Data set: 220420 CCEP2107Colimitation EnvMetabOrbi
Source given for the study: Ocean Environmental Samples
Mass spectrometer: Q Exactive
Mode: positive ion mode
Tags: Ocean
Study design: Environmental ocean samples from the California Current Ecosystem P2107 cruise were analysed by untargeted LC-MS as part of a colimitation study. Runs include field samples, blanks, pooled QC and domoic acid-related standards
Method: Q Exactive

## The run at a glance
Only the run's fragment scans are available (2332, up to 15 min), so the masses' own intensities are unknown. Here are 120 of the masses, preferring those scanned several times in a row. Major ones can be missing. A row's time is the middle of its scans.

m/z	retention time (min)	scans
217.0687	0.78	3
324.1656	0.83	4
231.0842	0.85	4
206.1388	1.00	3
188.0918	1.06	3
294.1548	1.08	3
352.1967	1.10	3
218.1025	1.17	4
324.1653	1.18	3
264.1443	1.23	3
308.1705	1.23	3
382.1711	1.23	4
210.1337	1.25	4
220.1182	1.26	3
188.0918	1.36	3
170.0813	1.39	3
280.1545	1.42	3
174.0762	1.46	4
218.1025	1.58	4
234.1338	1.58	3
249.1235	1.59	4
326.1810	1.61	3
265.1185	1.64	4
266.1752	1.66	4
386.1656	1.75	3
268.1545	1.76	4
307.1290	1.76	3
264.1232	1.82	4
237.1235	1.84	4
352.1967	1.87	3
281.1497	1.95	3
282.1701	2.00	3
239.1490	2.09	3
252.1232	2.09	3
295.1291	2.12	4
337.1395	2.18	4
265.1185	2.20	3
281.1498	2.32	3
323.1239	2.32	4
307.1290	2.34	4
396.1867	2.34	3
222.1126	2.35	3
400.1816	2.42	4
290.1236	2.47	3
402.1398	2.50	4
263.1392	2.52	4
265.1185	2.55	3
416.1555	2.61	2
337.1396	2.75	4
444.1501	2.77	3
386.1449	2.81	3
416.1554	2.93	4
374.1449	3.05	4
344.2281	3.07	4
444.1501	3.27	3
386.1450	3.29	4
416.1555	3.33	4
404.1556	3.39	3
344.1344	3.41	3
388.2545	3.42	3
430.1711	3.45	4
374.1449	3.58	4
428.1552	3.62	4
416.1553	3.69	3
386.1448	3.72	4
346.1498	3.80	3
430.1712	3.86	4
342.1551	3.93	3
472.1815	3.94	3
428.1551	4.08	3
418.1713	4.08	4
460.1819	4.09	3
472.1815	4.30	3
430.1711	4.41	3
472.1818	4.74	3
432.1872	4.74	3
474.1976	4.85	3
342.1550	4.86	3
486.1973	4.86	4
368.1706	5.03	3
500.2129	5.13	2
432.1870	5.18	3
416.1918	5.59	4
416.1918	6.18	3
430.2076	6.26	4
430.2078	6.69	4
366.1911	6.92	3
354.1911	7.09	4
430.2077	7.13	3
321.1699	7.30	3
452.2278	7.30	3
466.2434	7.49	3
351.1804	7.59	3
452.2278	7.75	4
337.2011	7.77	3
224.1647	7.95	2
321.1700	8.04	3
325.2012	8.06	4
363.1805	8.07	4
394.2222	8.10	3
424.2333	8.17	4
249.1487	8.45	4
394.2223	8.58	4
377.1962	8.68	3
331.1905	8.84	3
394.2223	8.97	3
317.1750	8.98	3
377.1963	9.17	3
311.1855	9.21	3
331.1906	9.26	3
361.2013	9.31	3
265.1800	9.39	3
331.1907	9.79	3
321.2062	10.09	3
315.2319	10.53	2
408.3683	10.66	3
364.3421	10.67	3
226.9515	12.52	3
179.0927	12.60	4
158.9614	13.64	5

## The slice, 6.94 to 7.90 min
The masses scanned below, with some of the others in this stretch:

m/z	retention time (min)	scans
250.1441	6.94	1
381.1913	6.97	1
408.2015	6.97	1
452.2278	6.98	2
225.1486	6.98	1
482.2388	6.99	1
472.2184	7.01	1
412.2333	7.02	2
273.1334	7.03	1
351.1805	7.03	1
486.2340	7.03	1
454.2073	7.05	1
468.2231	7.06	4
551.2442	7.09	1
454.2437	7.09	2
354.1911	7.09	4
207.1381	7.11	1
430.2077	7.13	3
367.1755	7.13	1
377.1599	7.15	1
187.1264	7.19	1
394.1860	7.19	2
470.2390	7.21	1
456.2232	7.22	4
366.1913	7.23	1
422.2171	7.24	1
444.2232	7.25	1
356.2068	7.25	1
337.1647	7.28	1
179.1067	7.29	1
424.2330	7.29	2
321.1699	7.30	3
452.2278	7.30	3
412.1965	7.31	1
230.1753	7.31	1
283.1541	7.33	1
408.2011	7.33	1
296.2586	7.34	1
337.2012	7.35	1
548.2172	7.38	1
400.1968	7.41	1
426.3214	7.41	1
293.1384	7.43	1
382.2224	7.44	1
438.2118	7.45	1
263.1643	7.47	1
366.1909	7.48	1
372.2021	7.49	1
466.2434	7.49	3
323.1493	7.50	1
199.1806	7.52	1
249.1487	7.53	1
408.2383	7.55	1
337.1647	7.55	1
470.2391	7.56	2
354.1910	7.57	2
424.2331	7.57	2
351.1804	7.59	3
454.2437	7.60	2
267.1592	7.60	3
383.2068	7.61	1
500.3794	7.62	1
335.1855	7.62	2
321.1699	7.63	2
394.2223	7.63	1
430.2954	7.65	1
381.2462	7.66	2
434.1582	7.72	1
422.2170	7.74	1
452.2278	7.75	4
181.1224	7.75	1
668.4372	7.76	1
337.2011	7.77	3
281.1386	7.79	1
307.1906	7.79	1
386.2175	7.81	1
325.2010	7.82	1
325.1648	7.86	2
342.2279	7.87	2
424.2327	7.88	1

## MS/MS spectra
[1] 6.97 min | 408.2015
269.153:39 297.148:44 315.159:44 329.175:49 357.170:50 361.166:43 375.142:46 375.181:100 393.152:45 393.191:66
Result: Likely metal adduct ion.

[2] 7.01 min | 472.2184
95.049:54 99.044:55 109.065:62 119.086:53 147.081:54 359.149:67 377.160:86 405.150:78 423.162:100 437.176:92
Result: Ion formula C22H34NO10+; adduct and structure open.
Fragment ions: 377.160 = C20H25O7+; 359.149 = C20H23O6+; 147.081 = C10H11O+; 119.086 = C9H11+; 109.065 = C7H9O+; 99.044 = C5H7O2+; 95.049 = C6H7O+

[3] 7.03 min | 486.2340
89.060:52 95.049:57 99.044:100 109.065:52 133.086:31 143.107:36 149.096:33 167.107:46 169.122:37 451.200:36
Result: Ion formula probably C23H36NO10+.
Fragment ions: 169.122 = C10H17O2+; 167.107 = C10H15O2+; 149.096 = C10H13O+; 143.107 = C8H15O2+; 133.086 = C6H13O3+; 109.065 = C7H9O+; 99.044 = C5H7O2+; 95.049 = C6H7O+; 89.060 = C4H9O2+

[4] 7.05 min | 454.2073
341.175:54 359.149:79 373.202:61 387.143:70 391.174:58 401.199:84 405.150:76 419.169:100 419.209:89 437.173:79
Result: Likely formula C22H28O9 ([M+NH4]+, ion C22H32NO9+).
Fragment ions: 387.143 = C21H23O7+; 359.149 = C20H23O6+; 341.175 = C21H25O4+

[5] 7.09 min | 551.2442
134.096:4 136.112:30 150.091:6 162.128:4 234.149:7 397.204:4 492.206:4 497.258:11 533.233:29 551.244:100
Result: Neutral losses: H2O to 533.233. By mass alone: 162.128 C11H16N+, 150.091 C9H12NO+, 136.112 C9H14N+, 134.096 C9H12N+. Candidate ion formulas, none certain: C29H41Cl2N2O4+ 0.28. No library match.

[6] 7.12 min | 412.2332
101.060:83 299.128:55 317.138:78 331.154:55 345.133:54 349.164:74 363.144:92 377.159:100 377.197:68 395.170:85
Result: Likely formula C21H30O7 ([M+NH4]+, ion C21H34NO7+).
Fragment ions: 377.197 = C21H29O6+ (H2O + NH3 lost); 349.164 = C19H25O6+; 331.154 = C19H23O5+; 317.138 = C18H21O5+; 299.128 = C18H19O4+; 101.060 = C5H9O2+

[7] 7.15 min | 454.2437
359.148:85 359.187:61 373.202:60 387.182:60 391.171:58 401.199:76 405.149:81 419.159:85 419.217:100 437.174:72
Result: Likely formula C23H32O8 ([M+NH4]+, ion C23H36NO8+).

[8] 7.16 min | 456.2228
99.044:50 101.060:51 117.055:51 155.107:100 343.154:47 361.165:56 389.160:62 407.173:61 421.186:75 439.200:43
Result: Likely formula C22H30O9 ([M+NH4]+, ion C22H34NO9+).
Fragment ions: 421.186 = C22H29O8+ (H2O + NH3 lost); 389.160 = C21H25O7+; 361.165 = C20H25O6+; 343.154 = C20H23O5+; 155.107 = C9H15O2+; 117.055 = C5H9O3+; 101.060 = C5H9O2+; 99.044 = C5H7O2+

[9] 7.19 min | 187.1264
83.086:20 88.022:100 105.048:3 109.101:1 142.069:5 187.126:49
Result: Likely 3-cyclohexyl-1,1-dimethylthiourea, CN(C)C(=S)NC1CCCCC1 (C9H18N2S, [M+H]+).
Chance of each structure for C9H18N2S [M+H]+: 3-cyclohexyl-1,1-dimethylthiourea, CN(C)C(=S)NC1CCCCC1, p=76%; none of these, p=24%
Fragment ions: 187.126 = C9H19N2S+ (precursor); 142.069 = C7H12NS+ (C2H7N lost); 88.022 = C3H6NS+ (C6H13N lost); 83.086 = C6H11+

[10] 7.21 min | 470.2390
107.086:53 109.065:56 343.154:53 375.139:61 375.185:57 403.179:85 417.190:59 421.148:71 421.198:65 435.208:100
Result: Likely formula C23H32O9 ([M+NH4]+, ion C23H36NO9+).
Fragment ions: 343.154 = C20H23O5+; 109.065 = C7H9O+; 107.086 = C8H11+

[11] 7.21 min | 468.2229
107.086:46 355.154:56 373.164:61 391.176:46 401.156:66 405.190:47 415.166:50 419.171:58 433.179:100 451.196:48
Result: Ion formula C23H34NO9+; adduct and structure open.
Fragment ions: 451.196 = C23H31O9+ (NH3 lost); 419.171 = C22H27O8+; 405.190 = C22H29O7+ (CH5NO2 lost); 391.176 = C21H27O7+ (C2H7NO2 lost); 373.164 = C21H25O6+; 355.154 = C21H23O5+; 107.086 = C8H11+

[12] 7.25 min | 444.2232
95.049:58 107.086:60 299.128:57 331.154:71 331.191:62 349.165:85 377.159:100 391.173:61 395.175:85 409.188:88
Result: Likely formula C21H30O9 ([M+NH4]+, ion C21H34NO9+).
Fragment ions: 377.159 = C20H25O7+; 349.165 = C19H25O6+; 331.191 = C20H27O4+; 331.154 = C19H23O5+; 299.128 = C18H19O4+; 107.086 = C8H11+; 95.049 = C6H7O+

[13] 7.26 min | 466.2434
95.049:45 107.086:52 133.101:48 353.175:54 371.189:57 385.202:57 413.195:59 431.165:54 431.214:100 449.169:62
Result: Ion formula C24H36NO8+; adduct and structure open. A better scan would help confirm this.
Fragment ions: 413.195 = C24H29O6+ (2 H2O + NH3 lost); 385.202 = C23H29O5+; 353.175 = C22H25O4+; 133.101 = C10H13+; 107.086 = C8H11+; 95.049 = C6H7O+

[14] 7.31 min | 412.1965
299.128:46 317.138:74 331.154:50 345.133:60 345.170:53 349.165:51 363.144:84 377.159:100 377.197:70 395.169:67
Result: Neutral losses: NH3 to 395.169, H2O + NH3 to 377.159. Candidate ion formulas, none certain: C20H30NO8+ 0.81. Under C20H30NO8+: assigned product ions: 377.159 C20H25O7+, 363.144 C19H23O7+, 349.165 C19H25O6+, 345.133 C19H21O6+, 331.154 C19H23O5+, 317.138 C18H21O5+, 299.128 C18H19O4+. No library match.

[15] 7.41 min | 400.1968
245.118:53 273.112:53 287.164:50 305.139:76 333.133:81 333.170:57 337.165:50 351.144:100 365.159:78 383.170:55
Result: Likely formula C19H26O8 ([M+NH4]+, ion C19H30NO8+).
Fragment ions: 383.170 = C19H27O8+ (NH3 lost); 365.159 = C19H25O7+ (H2O + NH3 lost); 351.144 = C18H23O7+; 337.165 = C18H25O6+ (CH5NO2 lost); 333.133 = C18H21O6+; 305.139 = C17H21O5+; 287.164 = C18H23O3+; 273.112 = C16H17O4+

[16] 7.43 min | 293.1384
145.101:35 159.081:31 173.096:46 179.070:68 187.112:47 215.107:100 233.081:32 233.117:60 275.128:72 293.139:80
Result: Ion formula C16H21O5+; adduct and structure open.
Fragment ions: 293.139 = C16H21O5+ (precursor); 275.128 = C16H19O4+ (H2O lost); 233.117 = C14H17O3+ (C2H4O2 lost); 233.081 = C13H13O4+ (C3H8O lost); 215.107 = C14H15O2+ (C2H6O3 lost); 187.112 = C13H15O+; 179.070 = C10H11O3+; 173.096 = C12H13O+; 159.081 = C11H11O+; 145.101 = C11H13+

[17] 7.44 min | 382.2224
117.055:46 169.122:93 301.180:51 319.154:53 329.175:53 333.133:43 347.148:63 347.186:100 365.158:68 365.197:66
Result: Likely formula C20H28O6 ([M+NH4]+, ion C20H32NO6+).
Fragment ions: 365.197 = C20H29O6+ (NH3 lost); 347.186 = C20H27O5+ (H2O + NH3 lost); 329.175 = C20H25O4+ (2 H2O + NH3 lost); 319.154 = C18H23O5+; 301.180 = C19H25O3+; 169.122 = C10H17O2+; 117.055 = C5H9O3+

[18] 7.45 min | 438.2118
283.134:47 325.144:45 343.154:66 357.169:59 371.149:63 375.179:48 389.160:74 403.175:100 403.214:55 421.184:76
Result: Likely formula C22H28O8 ([M+NH4]+, ion C22H32NO8+). Likely class: Prenol lipids.
Fragment ions: 403.175 = C22H27O7+ (H2O + NH3 lost); 389.160 = C21H25O7+; 371.149 = C21H23O6+; 357.169 = C21H25O5+; 343.154 = C20H23O5+; 325.144 = C20H21O4+

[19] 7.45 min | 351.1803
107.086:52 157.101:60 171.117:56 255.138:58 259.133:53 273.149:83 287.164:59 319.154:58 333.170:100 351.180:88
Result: Ion formula C19H27O6+; adduct and structure open.
Fragment ions: 351.180 = C19H27O6+ (precursor); 333.170 = C19H25O5+ (H2O lost); 319.154 = C18H23O5+ (CH4O lost); 287.164 = C18H23O3+ (CH2O2 + H2O lost); 273.149 = C17H21O3+ (C2H6O3 lost); 259.133 = C16H19O3+ (C3H8O3 lost); 255.138 = C17H19O2+; 171.117 = C13H15+; 157.101 = C12H13+; 107.086 = C8H11+

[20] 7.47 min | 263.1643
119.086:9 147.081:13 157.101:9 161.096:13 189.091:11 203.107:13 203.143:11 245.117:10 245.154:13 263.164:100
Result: Ion formula C16H23O3+; adduct and structure open.
Fragment ions: 263.164 = C16H23O3+ (precursor); 245.154 = C16H21O2+ (H2O lost); 203.143 = C14H19O+ (C2H4O2 lost); 203.107 = C13H15O2+ (C3H8O lost); 189.091 = C12H13O2+ (C4H10O lost); 161.096 = C11H13O+; 157.101 = C12H13+; 147.081 = C10H11O+; 119.086 = C9H11+

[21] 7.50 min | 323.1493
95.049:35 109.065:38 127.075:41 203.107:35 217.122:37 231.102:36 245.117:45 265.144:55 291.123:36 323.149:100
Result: Ion formula C17H23O6+; adduct and structure open.
Fragment ions: 323.149 = C17H23O6+ (precursor); 291.123 = C16H19O5+ (CH4O lost); 265.144 = C15H21O4+ (C2H2O2 lost); 245.117 = C15H17O3+ (C2H6O3 lost); 231.102 = C14H15O3+ (C3H8O3 lost); 217.122 = C14H17O2+; 203.107 = C13H15O2+; 127.075 = C7H11O2+; 109.065 = C7H9O+; 95.049 = C6H7O+

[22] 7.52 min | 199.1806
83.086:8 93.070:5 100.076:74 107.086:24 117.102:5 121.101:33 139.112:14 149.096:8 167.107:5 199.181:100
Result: Likely formula C11H22N2O ([M+H]+, ion C11H23N2O+).
Fragment ions: 199.181 = C11H23N2O+ (precursor); 139.112 = C9H15O+ (C2H8N2 lost); 121.101 = C9H13+; 117.102 = C5H13N2O+ (C6H10 lost); 107.086 = C8H11+; 100.076 = C5H10NO+ (C6H13N lost); 93.070 = C7H9+; 83.086 = C6H11+

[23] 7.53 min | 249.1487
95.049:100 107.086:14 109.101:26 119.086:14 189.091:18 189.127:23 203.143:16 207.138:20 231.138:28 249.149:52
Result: Likely formula C15H20O3 ([M+H]+, ion C15H21O3+).
Fragment ions: 249.149 = C15H21O3+ (precursor); 231.138 = C15H19O2+ (H2O lost); 207.138 = C13H19O2+ (C2H2O lost); 203.143 = C14H19O+ (CH2O2 lost); 189.127 = C13H17O+ (C2H4O2 lost); 189.091 = C12H13O2+ (C3H8O lost); 119.086 = C9H11+; 109.101 = C8H13+; 107.086 = C8H11+; 95.049 = C6H7O+

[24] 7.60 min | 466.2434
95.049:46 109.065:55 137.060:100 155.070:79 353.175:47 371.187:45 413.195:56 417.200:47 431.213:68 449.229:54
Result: Likely formula C24H32O8 ([M+NH4]+, ion C24H36NO8+).
Fragment ions: 413.195 = C24H29O6+ (2 H2O + NH3 lost); 353.175 = C22H25O4+; 155.070 = C8H11O3+; 137.060 = C8H9O2+; 109.065 = C7H9O+; 95.049 = C6H7O+

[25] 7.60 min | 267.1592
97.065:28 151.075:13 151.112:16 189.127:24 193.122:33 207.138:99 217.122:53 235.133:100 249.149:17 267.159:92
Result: Ion formula C15H23O4+; adduct and structure open.
Fragment ions: 267.159 = C15H23O4+ (precursor); 249.149 = C15H21O3+ (H2O lost); 235.133 = C14H19O3+ (CH4O lost); 217.122 = C14H17O2+; 207.138 = C13H19O2+ (C2H4O2 lost); 193.122 = C12H17O2+ (C3H6O2 lost); 189.127 = C13H17O+ (C2H6O3 lost); 151.112 = C10H15O+; 151.075 = C9H11O2+; 97.065 = C6H9O+

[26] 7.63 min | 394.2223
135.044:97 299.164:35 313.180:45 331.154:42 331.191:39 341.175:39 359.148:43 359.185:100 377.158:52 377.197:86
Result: Likely formula C21H28O6 ([M+NH4]+, ion C21H32NO6+).
Fragment ions: 377.197 = C21H29O6+ (NH3 lost); 359.185 = C21H27O5+ (H2O + NH3 lost); 341.175 = C21H25O4+ (2 H2O + NH3 lost); 331.191 = C20H27O4+ (CH5NO2 lost); 331.154 = C19H23O5+; 313.180 = C20H25O3+; 299.164 = C19H23O3+; 135.044 = C8H7O2+

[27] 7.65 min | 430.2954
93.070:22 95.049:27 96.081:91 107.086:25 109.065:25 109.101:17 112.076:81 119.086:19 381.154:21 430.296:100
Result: Ion formula C26H40NO4+; adduct and structure open.
Fragment ions: 430.296 = C26H40NO4+ (precursor); 119.086 = C9H11+; 112.076 = C6H10NO+; 109.101 = C8H13+; 109.065 = C7H9O+; 107.086 = C8H11+; 96.081 = C6H10N+; 95.049 = C6H7O+; 93.070 = C7H9+

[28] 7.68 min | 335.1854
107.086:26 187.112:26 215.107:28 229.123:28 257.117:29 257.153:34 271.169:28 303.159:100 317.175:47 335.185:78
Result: Ion formula C19H27O5+; adduct and structure open.
Fragment ions: 335.185 = C19H27O5+ (precursor); 317.175 = C19H25O4+ (H2O lost); 303.159 = C18H23O4+ (CH4O lost); 271.169 = C18H23O2+ (CH2O2 + H2O lost); 257.153 = C17H21O2+ (C2H6O3 lost); 257.117 = C16H17O3+; 229.123 = C15H17O2+; 215.107 = C14H15O2+; 187.112 = C13H15O+; 107.086 = C8H11+

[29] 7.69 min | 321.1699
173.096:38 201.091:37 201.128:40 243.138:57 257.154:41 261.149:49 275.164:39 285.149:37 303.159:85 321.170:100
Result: Ion formula C18H25O5+; adduct and structure open.
Fragment ions: 321.170 = C18H25O5+ (precursor); 303.159 = C18H23O4+ (H2O lost); 285.149 = C18H21O3+ (2 H2O lost); 275.164 = C17H23O3+ (CH2O2 lost); 261.149 = C16H21O3+ (C2H4O2 lost); 257.154 = C17H21O2+ (CH2O2 + H2O lost); 243.138 = C16H19O2+ (C2H6O3 lost); 201.128 = C14H17O+; 201.091 = C13H13O2+; 173.096 = C12H13O+

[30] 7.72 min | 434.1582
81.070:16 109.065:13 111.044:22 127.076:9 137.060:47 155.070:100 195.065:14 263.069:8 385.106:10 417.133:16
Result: Likely formula C19H25ClO8 ([M+NH4]+, ion C19H29ClNO8+).
Fragment ions: 417.133 = C19H26ClO8+ (NH3 lost); 385.106 = C18H22ClO7+; 263.069 = C11H16ClO5+; 195.065 = C10H11O4+; 155.070 = C8H11O3+; 137.060 = C8H9O2+; 127.076 = C7H11O2+; 111.044 = C6H7O2+; 109.065 = C7H9O+; 81.070 = C6H9+

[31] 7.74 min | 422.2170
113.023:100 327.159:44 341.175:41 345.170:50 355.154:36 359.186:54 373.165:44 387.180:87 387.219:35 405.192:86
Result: Likely formula C22H28O7 ([M+NH4]+, ion C22H32NO7+).
Fragment ions: 405.192 = C22H29O7+ (NH3 lost); 387.180 = C22H27O6+ (H2O + NH3 lost); 373.165 = C21H25O6+; 359.186 = C21H27O5+ (CH5NO2 lost); 355.154 = C21H23O5+; 345.170 = C20H25O5+ (C2H7NO2 lost); 341.175 = C21H25O4+; 327.159 = C20H23O4+; 113.023 = C5H5O3+

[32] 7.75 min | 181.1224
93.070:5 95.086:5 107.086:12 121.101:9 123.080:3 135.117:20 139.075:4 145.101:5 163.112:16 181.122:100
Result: Level 2: Dihydroactinidiolide | C11H16O2 | [M+H]+ | CC1(C)CCCC2(C)OC(=O)C=C12. Class: Organoheterocyclic compounds / Benzofurans.
Fragment ions: 181.122 = C11H17O2+ (precursor); 163.112 = C11H15O+ (H2O lost); 145.101 = C11H13+ (2 H2O lost); 139.075 = C8H11O2+ (C3H6 lost); 135.117 = C10H15+ (CH2O2 lost); 123.080 = C8H11O+ (C3H6O lost); 121.101 = C9H13+ (C2H4O2 lost); 107.086 = C8H11+ (C3H6O2 lost); 95.086 = C7H11+ (C4H6O2 lost); 93.070 = C7H9+ (C4H8O2 lost)

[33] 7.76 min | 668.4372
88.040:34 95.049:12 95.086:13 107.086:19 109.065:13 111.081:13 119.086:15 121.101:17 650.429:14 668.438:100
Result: Ion formula C36H62NO10+; adduct and structure open.
Fragment ions: 668.438 = C36H62NO10+ (precursor); 650.429 = C36H60NO9+ (H2O lost); 121.101 = C9H13+; 119.086 = C9H11+; 111.081 = C7H11O+; 109.065 = C7H9O+; 107.086 = C8H11+; 95.086 = C7H11+; 95.049 = C6H7O+; 88.040 = C3H6NO2+

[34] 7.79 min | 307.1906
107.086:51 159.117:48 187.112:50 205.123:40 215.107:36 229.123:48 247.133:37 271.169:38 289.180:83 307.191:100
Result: Ion formula C18H27O4+; adduct and structure open.
Fragment ions: 307.191 = C18H27O4+ (precursor); 289.180 = C18H25O3+ (H2O lost); 271.169 = C18H23O2+ (2 H2O lost); 247.133 = C15H19O3+ (C3H8O lost); 229.123 = C15H17O2+; 205.123 = C13H17O2+; 187.112 = C13H15O+; 159.117 = C12H15+; 107.086 = C8H11+

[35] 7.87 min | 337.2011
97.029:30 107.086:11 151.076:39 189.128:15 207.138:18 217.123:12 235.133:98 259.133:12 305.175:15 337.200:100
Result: Ion formula C19H29O5+; adduct and structure open.
Fragment ions: 337.200 = C19H29O5+ (precursor); 305.175 = C18H25O4+ (CH4O lost); 259.133 = C16H19O3+; 235.133 = C14H19O3+; 217.123 = C14H17O2+; 207.138 = C13H19O2+; 189.128 = C13H17O+; 151.076 = C9H11O2+; 107.086 = C8H11+; 97.029 = C5H5O2+

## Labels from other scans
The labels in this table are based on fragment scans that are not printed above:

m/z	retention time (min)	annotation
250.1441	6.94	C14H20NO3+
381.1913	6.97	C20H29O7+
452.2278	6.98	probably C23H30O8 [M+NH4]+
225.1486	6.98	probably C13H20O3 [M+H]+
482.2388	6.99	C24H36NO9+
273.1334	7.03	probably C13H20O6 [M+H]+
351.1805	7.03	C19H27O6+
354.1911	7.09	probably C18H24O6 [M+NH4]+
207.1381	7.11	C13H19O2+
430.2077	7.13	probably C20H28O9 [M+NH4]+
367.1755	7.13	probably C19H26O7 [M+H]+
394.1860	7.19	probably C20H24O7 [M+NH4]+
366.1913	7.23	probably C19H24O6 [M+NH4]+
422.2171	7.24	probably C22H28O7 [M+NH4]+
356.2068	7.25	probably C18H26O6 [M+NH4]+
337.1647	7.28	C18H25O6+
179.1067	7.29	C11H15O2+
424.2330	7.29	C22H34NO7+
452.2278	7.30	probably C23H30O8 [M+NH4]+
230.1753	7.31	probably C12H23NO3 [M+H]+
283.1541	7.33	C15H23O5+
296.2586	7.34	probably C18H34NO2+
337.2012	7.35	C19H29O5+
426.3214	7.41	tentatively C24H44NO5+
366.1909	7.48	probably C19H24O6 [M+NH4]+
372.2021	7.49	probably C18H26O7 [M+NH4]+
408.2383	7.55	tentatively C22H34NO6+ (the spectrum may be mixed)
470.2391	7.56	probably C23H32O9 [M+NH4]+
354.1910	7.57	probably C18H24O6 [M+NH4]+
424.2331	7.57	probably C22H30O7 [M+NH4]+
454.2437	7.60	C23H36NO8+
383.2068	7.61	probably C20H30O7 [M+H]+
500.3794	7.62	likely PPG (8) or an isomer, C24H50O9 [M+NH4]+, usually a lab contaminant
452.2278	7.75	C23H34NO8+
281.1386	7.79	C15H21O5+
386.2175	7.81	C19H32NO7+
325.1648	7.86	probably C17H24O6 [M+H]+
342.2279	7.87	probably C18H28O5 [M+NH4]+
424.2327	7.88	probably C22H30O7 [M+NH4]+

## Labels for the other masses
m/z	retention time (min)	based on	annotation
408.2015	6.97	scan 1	probably a metal adduct ion
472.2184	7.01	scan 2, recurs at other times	C22H34NO10+ (perhaps background, or a peak's tail)
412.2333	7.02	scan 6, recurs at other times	probably C21H30O7 [M+NH4]+ (perhaps background, or a peak's tail)
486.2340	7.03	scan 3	tentatively C23H36NO10+
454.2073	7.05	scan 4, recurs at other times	probably C22H28O9 [M+NH4]+ (perhaps background, or a peak's tail)
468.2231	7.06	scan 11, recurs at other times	C23H34NO9+ (perhaps background, or a peak's tail)
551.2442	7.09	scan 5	unlabelled
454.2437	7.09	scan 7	probably C23H32O8 [M+NH4]+
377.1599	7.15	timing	probably [M+H]+ of the molecule that gives 394.1860 (C20H24O7)
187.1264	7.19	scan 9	likely 3-cyclohexyl-1,1-dimethylthiourea, C9H18N2S [M+H]+
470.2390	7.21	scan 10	probably C23H32O9 [M+NH4]+
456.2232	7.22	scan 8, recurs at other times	probably C22H30O9 [M+NH4]+ (perhaps background, or a peak's tail)
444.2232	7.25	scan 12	probably C21H30O9 [M+NH4]+
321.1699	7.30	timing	probably [M+H-H2O]+ of the molecule that gives 356.2068 (C18H26O6)
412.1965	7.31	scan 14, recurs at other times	unlabelled (perhaps background, or a peak's tail)
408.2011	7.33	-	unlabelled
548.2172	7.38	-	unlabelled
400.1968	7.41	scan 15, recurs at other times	probably C19H26O8 [M+NH4]+ (perhaps background, or a peak's tail)
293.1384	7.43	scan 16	C16H21O5+
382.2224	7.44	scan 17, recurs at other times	probably C20H28O6 [M+NH4]+ (perhaps background, or a peak's tail)
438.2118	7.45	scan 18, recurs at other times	probably C22H28O8 [M+NH4]+ (perhaps background, or a peak's tail)
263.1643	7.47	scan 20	C16H23O3+
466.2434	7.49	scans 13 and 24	probably C24H32O8 [M+NH4]+
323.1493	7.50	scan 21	C17H23O6+
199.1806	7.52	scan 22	probably C11H22N2O [M+H]+
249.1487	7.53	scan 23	probably C15H20O3 [M+H]+
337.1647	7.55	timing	probably [M+H-H2O]+ of the molecule that gives 372.2021 (C18H26O7)
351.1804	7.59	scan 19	C19H27O6+
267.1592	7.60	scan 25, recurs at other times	C15H23O4+ (perhaps background, or a peak's tail)
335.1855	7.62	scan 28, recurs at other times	C19H27O5+ (perhaps background, or a peak's tail)
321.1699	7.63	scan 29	C18H25O5+
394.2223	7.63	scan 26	probably C21H28O6 [M+NH4]+
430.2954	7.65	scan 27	C26H40NO4+
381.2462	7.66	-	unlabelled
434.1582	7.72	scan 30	probably C19H25ClO8 [M+NH4]+
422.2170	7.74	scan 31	probably C22H28O7 [M+NH4]+
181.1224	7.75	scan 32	putatively Dihydroactinidiolide, C11H16O2 [M+H]+
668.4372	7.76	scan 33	C36H62NO10+
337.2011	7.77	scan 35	C19H29O5+
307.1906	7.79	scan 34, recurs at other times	C18H27O4+ (perhaps background, or a peak's tail)
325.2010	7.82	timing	probably [M+H]+ of the molecule that gives 342.2279 (C18H28O5)

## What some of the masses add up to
- At 7.19 min, 2 masses probably come from one molecule, C20H24O7: 394.1860 [M+NH4]+ and 377.1599 [M+H]+.
- At 7.25 min, 2 masses probably come from one molecule, C18H26O6: 356.2068 [M+NH4]+ and 321.1699 [M+H-H2O]+.
- At 7.49 min, 2 masses probably come from one molecule, C18H26O7: 372.2021 [M+NH4]+ and 337.1647 [M+H-H2O]+.
- At 7.87 min, 2 masses probably come from one molecule, C18H28O5: 342.2279 [M+NH4]+ and 325.2010 [M+H]+.